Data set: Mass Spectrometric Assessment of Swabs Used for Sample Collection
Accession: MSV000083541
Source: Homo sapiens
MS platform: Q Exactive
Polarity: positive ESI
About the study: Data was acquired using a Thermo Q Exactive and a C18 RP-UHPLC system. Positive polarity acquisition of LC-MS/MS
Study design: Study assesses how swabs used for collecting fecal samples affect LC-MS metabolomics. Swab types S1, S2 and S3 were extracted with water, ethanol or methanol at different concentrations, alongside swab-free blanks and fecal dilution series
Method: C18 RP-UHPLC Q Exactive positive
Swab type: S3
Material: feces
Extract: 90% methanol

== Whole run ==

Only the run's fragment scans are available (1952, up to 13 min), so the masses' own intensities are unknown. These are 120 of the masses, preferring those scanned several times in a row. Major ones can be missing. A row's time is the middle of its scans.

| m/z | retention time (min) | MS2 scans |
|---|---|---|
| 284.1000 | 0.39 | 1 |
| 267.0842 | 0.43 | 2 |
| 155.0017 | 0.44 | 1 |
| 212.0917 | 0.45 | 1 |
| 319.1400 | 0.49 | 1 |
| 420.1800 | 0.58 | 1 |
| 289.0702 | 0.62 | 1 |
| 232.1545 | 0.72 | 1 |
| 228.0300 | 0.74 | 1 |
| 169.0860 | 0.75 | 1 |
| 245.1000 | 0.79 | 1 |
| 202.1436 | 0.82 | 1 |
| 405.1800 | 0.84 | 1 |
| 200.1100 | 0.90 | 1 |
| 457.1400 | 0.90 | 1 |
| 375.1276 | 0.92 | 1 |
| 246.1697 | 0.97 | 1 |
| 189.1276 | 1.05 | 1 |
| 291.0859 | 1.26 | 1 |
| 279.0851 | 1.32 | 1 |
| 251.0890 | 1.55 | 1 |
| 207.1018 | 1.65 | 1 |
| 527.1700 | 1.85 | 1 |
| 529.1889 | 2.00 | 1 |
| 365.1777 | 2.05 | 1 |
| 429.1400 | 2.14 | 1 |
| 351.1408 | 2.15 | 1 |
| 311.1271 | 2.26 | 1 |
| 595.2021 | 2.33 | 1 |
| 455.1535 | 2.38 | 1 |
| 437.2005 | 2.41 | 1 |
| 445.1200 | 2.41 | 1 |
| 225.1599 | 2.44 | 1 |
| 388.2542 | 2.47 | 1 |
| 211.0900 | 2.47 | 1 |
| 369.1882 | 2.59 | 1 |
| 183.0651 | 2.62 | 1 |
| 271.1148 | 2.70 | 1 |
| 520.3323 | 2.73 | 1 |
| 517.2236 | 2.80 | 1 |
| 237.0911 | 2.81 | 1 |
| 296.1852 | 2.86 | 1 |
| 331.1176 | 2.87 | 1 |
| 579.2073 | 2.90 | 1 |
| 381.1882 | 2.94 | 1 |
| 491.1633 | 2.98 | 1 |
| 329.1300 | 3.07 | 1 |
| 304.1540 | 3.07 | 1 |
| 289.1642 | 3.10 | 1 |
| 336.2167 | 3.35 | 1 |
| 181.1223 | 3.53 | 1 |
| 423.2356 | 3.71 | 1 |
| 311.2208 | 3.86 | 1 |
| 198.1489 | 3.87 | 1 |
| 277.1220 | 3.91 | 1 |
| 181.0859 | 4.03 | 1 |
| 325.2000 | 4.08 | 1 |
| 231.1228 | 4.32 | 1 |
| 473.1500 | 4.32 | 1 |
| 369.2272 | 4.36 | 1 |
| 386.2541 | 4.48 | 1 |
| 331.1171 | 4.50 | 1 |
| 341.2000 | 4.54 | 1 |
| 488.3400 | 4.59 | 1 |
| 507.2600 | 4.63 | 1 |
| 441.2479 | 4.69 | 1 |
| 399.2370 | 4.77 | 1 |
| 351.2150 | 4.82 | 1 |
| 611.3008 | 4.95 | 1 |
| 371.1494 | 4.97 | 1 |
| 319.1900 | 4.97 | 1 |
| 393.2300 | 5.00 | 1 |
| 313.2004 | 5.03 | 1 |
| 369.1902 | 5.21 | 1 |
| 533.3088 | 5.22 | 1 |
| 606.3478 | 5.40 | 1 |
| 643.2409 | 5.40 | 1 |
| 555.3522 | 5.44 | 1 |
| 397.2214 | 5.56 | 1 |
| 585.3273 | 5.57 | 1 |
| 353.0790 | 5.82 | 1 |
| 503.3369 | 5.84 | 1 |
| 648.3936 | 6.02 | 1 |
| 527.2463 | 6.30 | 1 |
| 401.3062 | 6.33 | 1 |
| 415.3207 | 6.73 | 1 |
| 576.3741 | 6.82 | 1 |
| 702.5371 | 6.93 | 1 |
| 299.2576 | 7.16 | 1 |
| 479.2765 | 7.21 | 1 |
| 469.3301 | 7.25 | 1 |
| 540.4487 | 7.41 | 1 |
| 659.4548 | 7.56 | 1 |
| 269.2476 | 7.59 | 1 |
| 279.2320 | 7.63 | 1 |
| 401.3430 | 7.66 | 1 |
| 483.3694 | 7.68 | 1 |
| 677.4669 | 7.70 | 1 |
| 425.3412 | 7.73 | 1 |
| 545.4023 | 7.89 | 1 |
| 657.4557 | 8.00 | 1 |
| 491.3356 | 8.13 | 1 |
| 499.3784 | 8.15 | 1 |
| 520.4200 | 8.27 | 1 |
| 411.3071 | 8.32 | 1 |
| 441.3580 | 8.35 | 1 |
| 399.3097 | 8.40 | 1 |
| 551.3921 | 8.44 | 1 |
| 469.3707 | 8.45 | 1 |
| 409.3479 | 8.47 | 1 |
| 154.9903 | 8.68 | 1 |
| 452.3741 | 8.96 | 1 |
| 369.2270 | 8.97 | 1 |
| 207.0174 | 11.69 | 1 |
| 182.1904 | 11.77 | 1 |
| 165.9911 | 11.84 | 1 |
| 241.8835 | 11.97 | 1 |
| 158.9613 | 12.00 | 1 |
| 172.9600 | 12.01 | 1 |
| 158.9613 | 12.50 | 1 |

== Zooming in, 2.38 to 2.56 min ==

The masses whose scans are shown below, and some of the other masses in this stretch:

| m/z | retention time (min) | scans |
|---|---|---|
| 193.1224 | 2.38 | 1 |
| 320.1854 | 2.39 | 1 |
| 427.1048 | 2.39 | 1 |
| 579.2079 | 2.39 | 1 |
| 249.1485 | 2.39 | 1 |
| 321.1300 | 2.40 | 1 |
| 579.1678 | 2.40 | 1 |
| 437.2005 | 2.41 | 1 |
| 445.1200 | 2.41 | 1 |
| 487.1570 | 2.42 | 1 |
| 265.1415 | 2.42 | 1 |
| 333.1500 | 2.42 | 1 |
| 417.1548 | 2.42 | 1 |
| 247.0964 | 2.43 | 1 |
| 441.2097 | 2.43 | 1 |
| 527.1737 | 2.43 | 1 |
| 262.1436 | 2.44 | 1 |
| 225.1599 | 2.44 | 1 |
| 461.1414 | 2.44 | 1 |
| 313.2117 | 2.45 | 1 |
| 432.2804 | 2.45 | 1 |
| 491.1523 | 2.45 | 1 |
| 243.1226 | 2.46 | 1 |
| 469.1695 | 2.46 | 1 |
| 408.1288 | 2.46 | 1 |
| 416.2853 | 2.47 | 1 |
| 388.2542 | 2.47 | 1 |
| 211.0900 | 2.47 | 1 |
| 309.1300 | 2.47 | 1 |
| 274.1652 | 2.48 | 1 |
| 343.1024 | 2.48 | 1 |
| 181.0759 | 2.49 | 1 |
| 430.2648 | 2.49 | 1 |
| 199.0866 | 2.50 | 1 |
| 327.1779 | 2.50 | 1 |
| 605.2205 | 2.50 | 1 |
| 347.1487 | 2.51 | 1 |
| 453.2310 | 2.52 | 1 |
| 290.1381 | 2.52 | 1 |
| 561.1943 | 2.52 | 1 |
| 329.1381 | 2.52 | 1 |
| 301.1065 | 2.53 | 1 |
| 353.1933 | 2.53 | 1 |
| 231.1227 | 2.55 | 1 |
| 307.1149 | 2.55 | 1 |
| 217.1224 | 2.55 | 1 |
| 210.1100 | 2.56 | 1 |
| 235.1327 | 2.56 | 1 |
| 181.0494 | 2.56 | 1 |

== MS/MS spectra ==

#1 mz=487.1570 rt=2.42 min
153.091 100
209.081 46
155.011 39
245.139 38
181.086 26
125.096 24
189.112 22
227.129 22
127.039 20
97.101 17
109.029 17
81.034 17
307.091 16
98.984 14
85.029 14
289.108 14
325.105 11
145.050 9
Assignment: Tentatively the lipid LPI 9:1;O2 (C18H33O14P, [M+H-H2O]+). Confidence 0.76.
Annotated peaks: 81.034 C5H5O+; 85.029 C4H5O2+; 97.101 C7H13+; 98.984 H4O4P+; 109.029 C6H5O2+; 127.039 C6H7O3+; 145.050 C6H9O4+; 153.091 C9H13O2+; 155.011 C3H8O5P+; 181.086 C10H13O3+; 189.112 C9H17O4+; 209.081 C11H13O4+; 227.129 C12H19O4+; 245.139 C12H21O5+; 289.108 C16H17O5+; 325.105 C12H22O8P+

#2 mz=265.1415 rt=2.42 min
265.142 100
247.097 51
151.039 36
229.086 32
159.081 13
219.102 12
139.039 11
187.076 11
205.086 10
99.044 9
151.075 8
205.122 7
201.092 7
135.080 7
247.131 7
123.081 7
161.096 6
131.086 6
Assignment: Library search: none. No confident formula. Neutral losses: H2O to 247.131. By mass alone: 135.080 C9H11O+, 123.081 C8H11O+, 99.044 C5H7O2+.

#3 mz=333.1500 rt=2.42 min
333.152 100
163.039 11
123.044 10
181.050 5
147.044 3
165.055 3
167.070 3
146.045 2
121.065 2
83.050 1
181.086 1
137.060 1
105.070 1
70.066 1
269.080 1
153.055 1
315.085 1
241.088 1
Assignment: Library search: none. No confident formula. By mass alone: 153.055 C8H9O3+, 123.044 C7H7O2+, 121.065 C8H9O+, 105.070 C8H9+, 83.050 C5H7O+, 70.066 C4H8N+.

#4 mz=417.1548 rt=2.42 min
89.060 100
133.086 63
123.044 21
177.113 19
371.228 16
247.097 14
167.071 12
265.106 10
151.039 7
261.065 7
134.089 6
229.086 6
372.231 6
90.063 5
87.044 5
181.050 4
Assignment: Ion C22H25O8+, likely [M+H]+ of C22H24O8; structure open. Confidence 0.81.
Annotated peaks: 87.044 C4H7O2+; 89.060 C4H9O2+; 123.044 C7H7O2+; 151.039 C8H7O3+; 167.071 C9H11O3+; 177.113 C8H17O4+; 181.050 C9H9O4+; 229.086 C14H13O3+; 247.097 C14H15O4+; 265.106 C14H17O5+

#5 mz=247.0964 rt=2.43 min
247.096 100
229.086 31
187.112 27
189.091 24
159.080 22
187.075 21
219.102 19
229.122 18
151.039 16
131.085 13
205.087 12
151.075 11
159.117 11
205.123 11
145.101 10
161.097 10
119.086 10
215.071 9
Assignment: Composition C14H15O4+; not identified further. Confidence 1.00.
Annotated peaks: 119.086 C9H11+; 131.085 C10H11+; 145.101 C11H13+; 151.039 C8H7O3+ (C6H8O lost); 151.075 C9H11O2+ (C5H4O2 lost); 159.080 C11H11O+ (C3H4O3 lost); 159.117 C12H15+ (C2O4 lost); 161.097 C11H13O+ (C3H2O3 lost); 187.075 C12H11O2+ (C2H4O2 lost); 189.091 C12H13O2+ (C2H2O2 lost); 205.087 C12H13O3+ (C2H2O lost); 215.071 C13H11O3+ (CH4O lost); 219.102 C13H15O3+ (CO lost); 229.086 C14H13O3+ (H2O lost); 247.096 precursor

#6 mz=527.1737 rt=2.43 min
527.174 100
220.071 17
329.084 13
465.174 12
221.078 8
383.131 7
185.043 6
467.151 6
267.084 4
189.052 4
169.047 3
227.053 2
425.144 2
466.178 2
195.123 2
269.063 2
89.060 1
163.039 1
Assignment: Ion C22H32NaO13+, likely [M+Na]+ of C22H32O13; structure open. Confidence 0.98. Likely class: Saccharolipids.
Annotated peaks: 89.060 C4H9O2+; 163.039 C9H7O3+; 169.047 C6H10NaO4+; 185.043 C6H10NaO5+; 189.052 C9H10NaO3+; 195.123 C8H19O5+; 220.071 C10H13NaO4+•; 221.078 C10H14NaO4+; 227.053 C8H12NaO6+; 267.084 C11H16NaO6+; 269.063 C10H14NaO7+; 329.084 C12H18NaO9+; 383.131 C16H24NaO9+; 465.174 C21H30NaO10+ (CH2O3 lost); 467.151 C20H28NaO11+ (C2H4O2 lost); 527.174 precursor
Candidates for C22H32O13 [M+Na]+, with the chance of each: COc1cc(CCO)cc(OC)c1OC1OC(COC(=O)CC(C)(O)CC(=O)O)C(O)C(O)C1O (in silico) (10%); COc1cc(CC(O)CO)ccc1OC1OC(COC(=O)CC(C)(O)CC(=O)O)C(O)C(O)C1O (in silico) (4%); other (86%)

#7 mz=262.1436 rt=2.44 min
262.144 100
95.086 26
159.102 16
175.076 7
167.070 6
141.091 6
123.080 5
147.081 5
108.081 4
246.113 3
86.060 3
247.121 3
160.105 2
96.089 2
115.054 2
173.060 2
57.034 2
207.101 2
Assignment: Composition C15H20NO3+; not identified further. Confidence 0.99.
Annotated peaks: 57.034 C3H5O+; 86.060 C4H8NO+; 95.086 C7H11+; 108.081 C7H10N+; 115.054 C9H7+; 123.080 C8H11O+; 141.091 C8H13O2+; 147.081 C10H11O+; 159.102 C8H15O3+; 167.070 C9H11O3+ (C6H9N lost); 173.060 C11H9O2+ (C4H11NO lost); 175.076 C11H11O2+ (C4H9NO lost); 207.101 C12H15O3+ (C3H5N lost); 246.113 C14H16NO3+ (CH4 lost); 247.121 C14H17NO3+•; 262.144 precursor

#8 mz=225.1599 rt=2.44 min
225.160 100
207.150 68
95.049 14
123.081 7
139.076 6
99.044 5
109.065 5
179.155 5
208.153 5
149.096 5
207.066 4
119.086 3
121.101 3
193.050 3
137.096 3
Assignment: Ion C12H21N2O2+, likely [M+H]+ of C12H20N2O2; structure open. Confidence 0.97.
Annotated peaks: 95.049 C6H7O+; 99.044 C5H7O2+; 109.065 C7H9O+; 119.086 C9H11+; 123.081 C8H11O+; 137.096 C9H13O+ (C3H8N2O lost); 139.076 C8H11O2+ (C4H10N2 lost); 149.096 C10H13O+ (C2H8N2O lost); 179.155 C11H19N2+ (CH2O2 lost); 207.150 C12H19N2O+ (H2O lost); 225.160 precursor

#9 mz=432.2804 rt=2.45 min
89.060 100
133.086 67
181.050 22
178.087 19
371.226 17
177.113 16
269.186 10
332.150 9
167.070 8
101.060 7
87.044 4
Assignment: Likely Nonaethylene glycol, OCCOCCOCCOCCOCCOCCOCCOCCOCCO (C18H38O10, [M+NH4]+). Confidence 0.81. Likely class: Organooxygen compounds.
Annotated peaks: 87.044 C4H7O2+; 89.060 C4H9O2+; 101.060 C5H9O2+; 167.070 C9H11O3+; 177.113 C8H17O4+; 178.087 C10H12NO2+; 181.050 C9H9O4+
Candidates for C18H38O10 [M+NH4]+, with the chance of each: Nonaethylene glycol, OCCOCCOCCOCCOCCOCCOCCOCCOCCO (81%); other (19%)

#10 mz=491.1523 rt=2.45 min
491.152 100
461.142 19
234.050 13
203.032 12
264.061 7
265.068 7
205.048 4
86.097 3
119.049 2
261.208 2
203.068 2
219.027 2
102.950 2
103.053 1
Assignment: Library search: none. No confident formula. Neutral losses: CH2O to 461.142. By mass alone: 86.097 C5H12N+. Possible markers: 86.097 (leucine or isoleucine immonium).

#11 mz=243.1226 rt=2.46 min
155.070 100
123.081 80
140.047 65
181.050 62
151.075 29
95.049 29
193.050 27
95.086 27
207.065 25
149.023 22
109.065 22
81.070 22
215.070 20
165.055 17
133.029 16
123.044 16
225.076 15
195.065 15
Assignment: Composition C12H19O5+; not identified further. Confidence 0.99.
Annotated peaks: 81.070 C6H9+; 95.049 C6H7O+; 95.086 C7H11+; 109.065 C7H9O+; 123.044 C7H7O2+; 123.081 C8H11O+; 133.029 C8H5O2+; 140.047 C7H8O3+•; 151.075 C9H11O2+ (C3H8O3 lost); 155.070 C8H11O3+ (C4H8O2 lost); 165.055 C9H9O3+; 181.050 C9H9O4+; 195.065 C10H11O4+

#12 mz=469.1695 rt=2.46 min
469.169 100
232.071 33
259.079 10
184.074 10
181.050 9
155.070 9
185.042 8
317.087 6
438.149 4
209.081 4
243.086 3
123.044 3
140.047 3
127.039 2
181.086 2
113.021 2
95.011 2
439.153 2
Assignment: Ion C20H30NaO11+, likely [M+Na]+ of C20H30O11; structure open. A better scan would help confirm this. Confidence 0.73.
Annotated peaks: 95.011 C3H4NaO2+; 113.021 C3H6NaO3+; 123.044 C7H7O2+; 127.039 C6H7O3+; 155.070 C8H11O3+; 181.050 C9H9O4+; 181.086 C10H13O3+; 185.042 C6H10NaO5+; 209.081 C11H13O4+; 232.071 C11H13NaO4+•; 243.086 C11H15O6+; 259.079 C9H16NaO7+; 317.087 C13H17O9+; 438.149 C19H27NaO10+•; 469.169 precursor
Candidates for C20H30O11 [M+Na]+, with the chance of each: COc1cc(C=CCO)cc(OC)c1OC(CO)COC1OC(CO)C(O)C(O)C1O (45%); other (55%)

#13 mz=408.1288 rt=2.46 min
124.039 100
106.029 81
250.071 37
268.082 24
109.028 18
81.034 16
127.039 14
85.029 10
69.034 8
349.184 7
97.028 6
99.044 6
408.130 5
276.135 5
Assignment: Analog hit: Poliothrysoside | O=C(OCC1OC(Oc2ccc(O)cc2CO)C(O)C(O)C1O)c1ccccc1 | [M+H]+ | delta +0.9952 | +N -CH. Formula C19H21NO9, [M+H]+. Treat the relationship as a lead only.
Annotated peaks: 81.034 C5H5O+; 85.029 C4H5O2+; 97.028 C5H5O2+; 106.029 C6H4NO+; 109.028 C6H5O2+; 124.039 C6H6NO2+; 127.039 C6H7O3+; 250.071 C12H12NO5+; 268.082 C12H14NO6+; 408.130 precursor

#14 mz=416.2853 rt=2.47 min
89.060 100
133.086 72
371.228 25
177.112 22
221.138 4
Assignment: Ion C18H42NO9+, likely [M+NH4]+ of C18H38O9; structure open. Confidence 0.84. Likely class: Organooxygen compounds.
Annotated peaks: 89.060 C4H9O2+; 177.112 C8H17O4+; 221.138 C10H21O5+; 371.228 C16H35O9+ (C2H7N lost)
Candidates for C18H38O9 [M+NH4]+, with the chance of each: 3,6,9,12,15,18,21,24-octaoxahexacosan-1-ol, CCOCCOCCOCCOCCOCCOCCOCCOCCO (41%); other (59%)

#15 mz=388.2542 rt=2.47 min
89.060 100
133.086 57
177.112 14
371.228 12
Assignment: Likely Octaethylene glycol, OCCOCCOCCOCCOCCOCCOCCOCCO (C16H34O9, [M+NH4]+). Confidence 0.90. Likely class: Organooxygen compounds.
Annotated peaks: 89.060 C4H9O2+; 177.112 C8H17O4+; 371.228 C16H35O9+ (NH3 lost)
Candidates for C16H34O9 [M+NH4]+, with the chance of each: Octaethylene glycol, OCCOCCOCCOCCOCCOCCOCCOCCO (90%); other (10%)

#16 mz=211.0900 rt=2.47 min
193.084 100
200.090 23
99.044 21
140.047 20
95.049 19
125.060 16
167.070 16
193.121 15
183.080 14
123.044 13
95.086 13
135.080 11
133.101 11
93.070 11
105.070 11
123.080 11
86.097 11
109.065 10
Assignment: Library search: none. No confident formula. By mass alone: 135.080 C9H11O+, 109.065 C7H9O+, 105.070 C8H9+, 95.086 C7H11+, 95.049 C6H7O+, 93.070 C7H9+, 86.097 C5H12N+.

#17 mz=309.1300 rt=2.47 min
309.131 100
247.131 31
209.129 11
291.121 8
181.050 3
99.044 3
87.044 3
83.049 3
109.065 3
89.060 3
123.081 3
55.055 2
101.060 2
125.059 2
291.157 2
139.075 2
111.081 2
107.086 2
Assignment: Ion C14H22NaO6+, likely [M+Na]+ of C14H22O6; structure open. Confidence 0.98.
Annotated peaks: 55.055 C4H7+; 83.049 C5H7O+; 87.044 C4H7O2+; 89.060 C4H9O2+; 99.044 C5H7O2+; 101.060 C5H9O2+; 107.086 C8H11+; 109.065 C7H9O+; 111.081 C7H11O+; 123.081 C8H11O+; 125.059 C7H9O2+; 139.075 C8H11O2+; 181.050 C9H9O4+; 247.131 C13H20NaO3+ (CH2O3 lost); 291.121 C14H20NaO5+ (H2O lost); 309.131 precursor

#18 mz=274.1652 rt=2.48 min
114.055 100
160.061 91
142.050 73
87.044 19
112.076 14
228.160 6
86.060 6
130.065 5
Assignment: Ion C13H24NO5+, likely [M+H]+ of C13H23NO5; structure open. Confidence 0.99. Likely class: Carboxylic acids and derivatives.
Annotated peaks: 86.060 C4H8NO+; 87.044 C4H7O2+; 112.076 C6H10NO+; 114.055 C5H8NO2+; 130.065 C9H8N+; 142.050 C6H8NO3+; 160.061 C6H10NO4+; 228.160 C12H22NO3+ (CH2O2 lost)
Candidates for C13H23NO5 [M+H]+, with the chance of each: CCCCCC(=O)CC(NCCCC(=O)O)C(=O)O (in silico) (21%); other (79%)

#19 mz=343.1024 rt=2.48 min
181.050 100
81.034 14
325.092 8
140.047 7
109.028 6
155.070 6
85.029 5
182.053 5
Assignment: [M+H-H2O]+ of C15H20O10; a weak lead is COc1cc(C(=O)OCC2OC(O)C(O)C(O)C2O)cc(OC)c1O or something close to it. Confidence 0.52. Likely class: Tannins.
Annotated peaks: 81.034 C5H5O+; 85.029 C4H5O2+; 109.028 C6H5O2+; 155.070 C8H11O3+; 181.050 C9H9O4+; 325.092 C15H17O8+ (H2O lost)
Candidates for C15H20O10 [M+H-H2O]+, with the chance of each: COc1cc(C(=O)OCC2OC(O)C(O)C(O)C2O)cc(OC)c1O (36%); Benzoic acid + 1O, 2MeO, O-Hex, COc1cc(C(=O)OC2OC(CO)C(O)C(O)C2O)cc(OC)c1O (5%); other (59%)

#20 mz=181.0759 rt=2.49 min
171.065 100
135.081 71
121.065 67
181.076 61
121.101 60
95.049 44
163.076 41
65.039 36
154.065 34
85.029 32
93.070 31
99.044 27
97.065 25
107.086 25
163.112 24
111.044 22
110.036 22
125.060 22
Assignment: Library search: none. No confident formula. Neutral losses: HCN to 154.065. By mass alone: 107.086 C8H11+, 93.070 C7H9+, 65.039 C5H5+.

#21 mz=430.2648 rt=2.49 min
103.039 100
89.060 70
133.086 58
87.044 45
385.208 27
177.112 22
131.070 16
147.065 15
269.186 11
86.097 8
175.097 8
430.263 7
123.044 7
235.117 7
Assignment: Ion C18H40NO10+, likely [M+NH4]+ of C18H36O10; structure open. Confidence 0.93.
Annotated peaks: 87.044 C4H7O2+; 89.060 C4H9O2+; 103.039 C4H7O3+; 123.044 C7H7O2+; 131.070 C6H11O3+; 147.065 C6H11O4+; 175.097 C8H15O4+; 177.112 C8H17O4+; 235.117 C10H19O6+; 385.208 C16H33O10+ (C2H7N lost); 430.263 precursor
Candidates for C18H36O10 [M+NH4]+, with the chance of each: CCOC(=O)COCCOCCOCCOCCOCCOCCOCCO (35%); COC(=O)CCOCCOCCOCCOCCOCCOCCOCCO (13%); other (52%)

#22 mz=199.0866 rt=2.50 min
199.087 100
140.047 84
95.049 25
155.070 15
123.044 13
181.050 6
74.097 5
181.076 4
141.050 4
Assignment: Tentative composition C12H11N2O+. The call may need more than this one scan.

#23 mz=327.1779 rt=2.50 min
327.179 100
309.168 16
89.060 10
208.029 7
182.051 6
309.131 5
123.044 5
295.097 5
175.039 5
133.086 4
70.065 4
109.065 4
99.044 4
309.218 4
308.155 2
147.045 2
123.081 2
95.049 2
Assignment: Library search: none. No confident formula. Neutral losses: H2O to 309.168. By mass alone: 123.081 C8H11O+, 123.044 C7H7O2+, 109.065 C7H9O+, 99.044 C5H7O2+, 95.049 C6H7O+, 89.060 C4H9O2+, 70.065 C4H8N+. Possible markers: 89.060 (polyethylene glycol unit), 70.065 (proline immonium).

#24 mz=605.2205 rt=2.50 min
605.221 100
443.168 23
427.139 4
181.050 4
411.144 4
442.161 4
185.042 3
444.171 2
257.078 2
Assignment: Ion C28H38NaO13+, likely [M+Na]+ of C28H38O13; structure open. Confidence 0.97.
Annotated peaks: 181.050 C9H9O4+; 185.042 C6H10NaO5+; 257.078 C13H14NaO4+; 442.161 C22H27NaO8+•; 443.168 C22H28NaO8+; 605.221 precursor
Candidates for C28H38O13 [M+Na]+, with the chance of each: COc1cc(C2c3cc(OC)c(OC4OC(CO)C(O)C(O)C4O)c(OC)c3CC(CO)C2CO)cc(OC)c1O (13%); COc1cc(C2CC(CO)C(Cc3cc(OC)c(OC4OC(CO)C(O)C(O)C4O)c(OC)c3)O2)cc(OC)c1O (3%); other (84%)

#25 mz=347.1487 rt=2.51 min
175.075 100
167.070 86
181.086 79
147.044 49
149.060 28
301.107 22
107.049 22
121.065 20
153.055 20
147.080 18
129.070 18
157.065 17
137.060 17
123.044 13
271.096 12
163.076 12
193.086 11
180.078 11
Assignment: Composition C19H23O6+; not identified further. Confidence 1.00.
Annotated peaks: 107.049 C7H7O+; 121.065 C8H9O+; 123.044 C7H7O2+; 129.070 C10H9+; 137.060 C8H9O2+; 147.044 C9H7O2+; 147.080 C10H11O+; 149.060 C9H9O2+; 153.055 C8H9O3+; 157.065 C11H9O+; 163.076 C10H11O2+; 167.070 C9H11O3+; 175.075 C11H11O2+; 180.078 C10H12O3+•; 181.086 C10H13O3+; 193.086 C11H13O3+; 271.096 C16H15O4+ (C3H8O2 lost); 301.107 C17H17O5+ (C2H6O lost)

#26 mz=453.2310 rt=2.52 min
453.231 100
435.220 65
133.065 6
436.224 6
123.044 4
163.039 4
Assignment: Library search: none. Ranked ion formulas (unconfirmed): C25H30FN4O3+, score 0.09. Neutral losses: H2O to 435.220. By mass alone: 123.044 C7H7O2+.

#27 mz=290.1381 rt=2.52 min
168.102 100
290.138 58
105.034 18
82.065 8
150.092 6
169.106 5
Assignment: Benzoylecgonine, C16H19NO4, [M+H]+, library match (level 2). SMILES CN1C2CCC1C(C(=O)O)C(OC(=O)c1ccccc1)C2. (Benzenoids > Benzene and substituted derivatives).
Annotated peaks: 82.065 C5H8N+; 105.034 C7H5O+ benzoyl; 150.092 C9H12NO+; 168.102 C9H14NO2+; 290.138 precursor

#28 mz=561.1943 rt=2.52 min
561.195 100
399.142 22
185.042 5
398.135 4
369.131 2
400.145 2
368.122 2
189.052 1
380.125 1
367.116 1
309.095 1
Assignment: Ion C26H34NaO12+, likely [M+Na]+ of C26H34O12; structure open. Confidence 0.98.
Annotated peaks: 185.042 C6H10NaO5+; 189.052 C9H10NaO3+; 309.095 C13H18NaO7+; 367.116 C19H20NaO6+; 369.131 C19H22NaO6+; 398.135 C20H23NaO7+•; 399.142 C20H24NaO7+; 561.195 precursor

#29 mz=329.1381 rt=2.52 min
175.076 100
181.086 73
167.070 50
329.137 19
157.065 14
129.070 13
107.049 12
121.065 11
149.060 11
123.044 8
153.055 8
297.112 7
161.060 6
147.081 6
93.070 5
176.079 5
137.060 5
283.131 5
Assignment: Composition C19H21O5+; not identified further. Confidence 0.97.
Annotated peaks: 93.070 C7H9+; 107.049 C7H7O+; 121.065 C8H9O+; 123.044 C7H7O2+; 129.070 C10H9+; 137.060 C8H9O2+; 147.081 C10H11O+; 149.060 C9H9O2+; 153.055 C8H9O3+; 157.065 C11H9O+; 161.060 C10H9O2+; 167.070 C9H11O3+; 175.076 C11H11O2+; 181.086 C10H13O3+; 297.112 C18H17O4+ (CH4O lost); 329.137 precursor

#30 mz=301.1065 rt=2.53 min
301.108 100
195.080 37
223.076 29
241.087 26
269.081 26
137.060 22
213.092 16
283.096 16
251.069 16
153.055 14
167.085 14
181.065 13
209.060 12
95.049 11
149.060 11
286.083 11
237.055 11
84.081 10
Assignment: Formula only (level 4): ion C17H17O5+; adduct uncertain.
Annotated peaks: 95.049 C6H7O+; 137.060 C8H9O2+; 149.060 C9H9O2+; 153.055 C8H9O3+; 167.085 C13H11+; 181.065 C13H9O+; 195.080 C14H11O+; 209.060 C14H9O2+ (C3H8O3 lost); 223.076 C15H11O2+ (C2H6O3 lost); 237.055 C15H9O3+; 241.087 C15H13O3+ (C2H4O2 lost); 269.081 C16H13O4+ (CH4O lost); 283.096 C17H15O4+ (H2O lost); 286.083 C16H14O5+•; 301.108 precursor

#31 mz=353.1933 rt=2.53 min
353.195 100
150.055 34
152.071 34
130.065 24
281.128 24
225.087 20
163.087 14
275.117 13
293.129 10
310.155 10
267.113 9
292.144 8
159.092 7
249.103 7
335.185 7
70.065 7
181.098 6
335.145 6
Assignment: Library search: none. Ranked ion formulas (unconfirmed): C15H25N6O4+, score 0.11. By mass alone: 159.092 C10H11N2+, 152.071 C8H10NO2+, 130.065 C9H8N+, 70.065 C4H8N+. Possible markers: 159.092 (tryptophan immonium), 130.065 (indole methylene), 70.065 (proline immonium).

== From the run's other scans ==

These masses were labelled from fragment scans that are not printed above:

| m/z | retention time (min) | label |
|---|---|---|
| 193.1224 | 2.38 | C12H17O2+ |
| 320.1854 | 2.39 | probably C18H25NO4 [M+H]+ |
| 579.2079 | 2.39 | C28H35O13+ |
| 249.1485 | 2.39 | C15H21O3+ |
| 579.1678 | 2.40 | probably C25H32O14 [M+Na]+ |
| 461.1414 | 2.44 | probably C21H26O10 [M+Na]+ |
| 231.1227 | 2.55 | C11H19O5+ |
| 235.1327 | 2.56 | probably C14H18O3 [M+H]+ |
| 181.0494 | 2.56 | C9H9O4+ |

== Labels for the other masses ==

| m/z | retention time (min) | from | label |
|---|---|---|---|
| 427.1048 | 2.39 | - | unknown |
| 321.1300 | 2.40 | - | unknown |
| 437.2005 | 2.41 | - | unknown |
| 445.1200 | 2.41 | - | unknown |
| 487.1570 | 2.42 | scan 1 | tentatively LPI 9:1;O2, C18H33O14P [M+H-H2O]+ |
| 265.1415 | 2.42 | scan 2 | unknown |
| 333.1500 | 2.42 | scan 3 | unknown |
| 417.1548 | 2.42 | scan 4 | probably C22H24O8 [M+H]+ |
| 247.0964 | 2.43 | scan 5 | C14H15O4+ |
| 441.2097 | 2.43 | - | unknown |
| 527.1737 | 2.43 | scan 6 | probably C22H32O13 [M+Na]+ |
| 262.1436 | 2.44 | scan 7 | C15H20NO3+ |
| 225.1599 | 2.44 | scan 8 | probably C12H20N2O2 [M+H]+ |
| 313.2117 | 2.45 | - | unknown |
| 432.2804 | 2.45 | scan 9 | likely Nonaethylene glycol, C18H38O10 [M+NH4]+, usually a lab contaminant |
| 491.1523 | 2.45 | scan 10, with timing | probably [M+2Na-H]+ of the molecule that gives 469.1695 (C20H30O11) |
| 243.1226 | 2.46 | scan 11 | C12H19O5+ |
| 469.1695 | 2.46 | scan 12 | probably C20H30O11 [M+Na]+ |
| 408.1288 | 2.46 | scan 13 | probably C19H21NO9 [M+H]+ |
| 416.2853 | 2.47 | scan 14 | probably C18H38O9 [M+NH4]+ |
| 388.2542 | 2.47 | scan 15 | likely Octaethylene glycol, C16H34O9 [M+NH4]+, usually a lab contaminant |
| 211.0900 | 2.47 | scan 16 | unknown |
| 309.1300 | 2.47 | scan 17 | probably C14H22O6 [M+Na]+ |
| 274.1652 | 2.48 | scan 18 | probably C13H23NO5 [M+H]+ |
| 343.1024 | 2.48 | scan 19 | tentatively COc1cc(C(=O)OCC2OC(O)C(O)C(O)C2O)cc(OC)c1O or an isomer, C15H20O10 [M+H-H2O]+ |
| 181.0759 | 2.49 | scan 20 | unknown |
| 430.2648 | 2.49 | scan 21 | probably C18H36O10 [M+NH4]+ |
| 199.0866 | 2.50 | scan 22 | tentatively C12H11N2O+ |
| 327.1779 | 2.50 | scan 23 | unknown |
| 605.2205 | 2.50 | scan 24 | probably C28H38O13 [M+Na]+ |
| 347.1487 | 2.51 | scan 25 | C19H23O6+ |
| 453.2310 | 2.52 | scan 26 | unknown |
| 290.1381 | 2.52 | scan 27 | putatively Benzoylecgonine, C16H19NO4 [M+H]+ |
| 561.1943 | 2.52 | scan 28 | probably C26H34O12 [M+Na]+ |
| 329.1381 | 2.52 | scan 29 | C19H21O5+ |
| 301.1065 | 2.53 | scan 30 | C17H17O5+ |
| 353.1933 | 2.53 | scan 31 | unknown |
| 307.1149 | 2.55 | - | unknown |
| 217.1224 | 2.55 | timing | probably [M+H-H2O]+ of the molecule that gives 235.1327 (C14H18O3) |
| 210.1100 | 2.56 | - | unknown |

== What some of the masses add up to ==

- At 2.46 min, 2 masses probably come from one molecule, C20H30O11: 469.1695 [M+Na]+ and 491.1523 [M+2Na-H]+.
- At 2.56 min, 2 masses probably come from one molecule, C14H18O3: 235.1327 [M+H]+ and 217.1224 [M+H-H2O]+.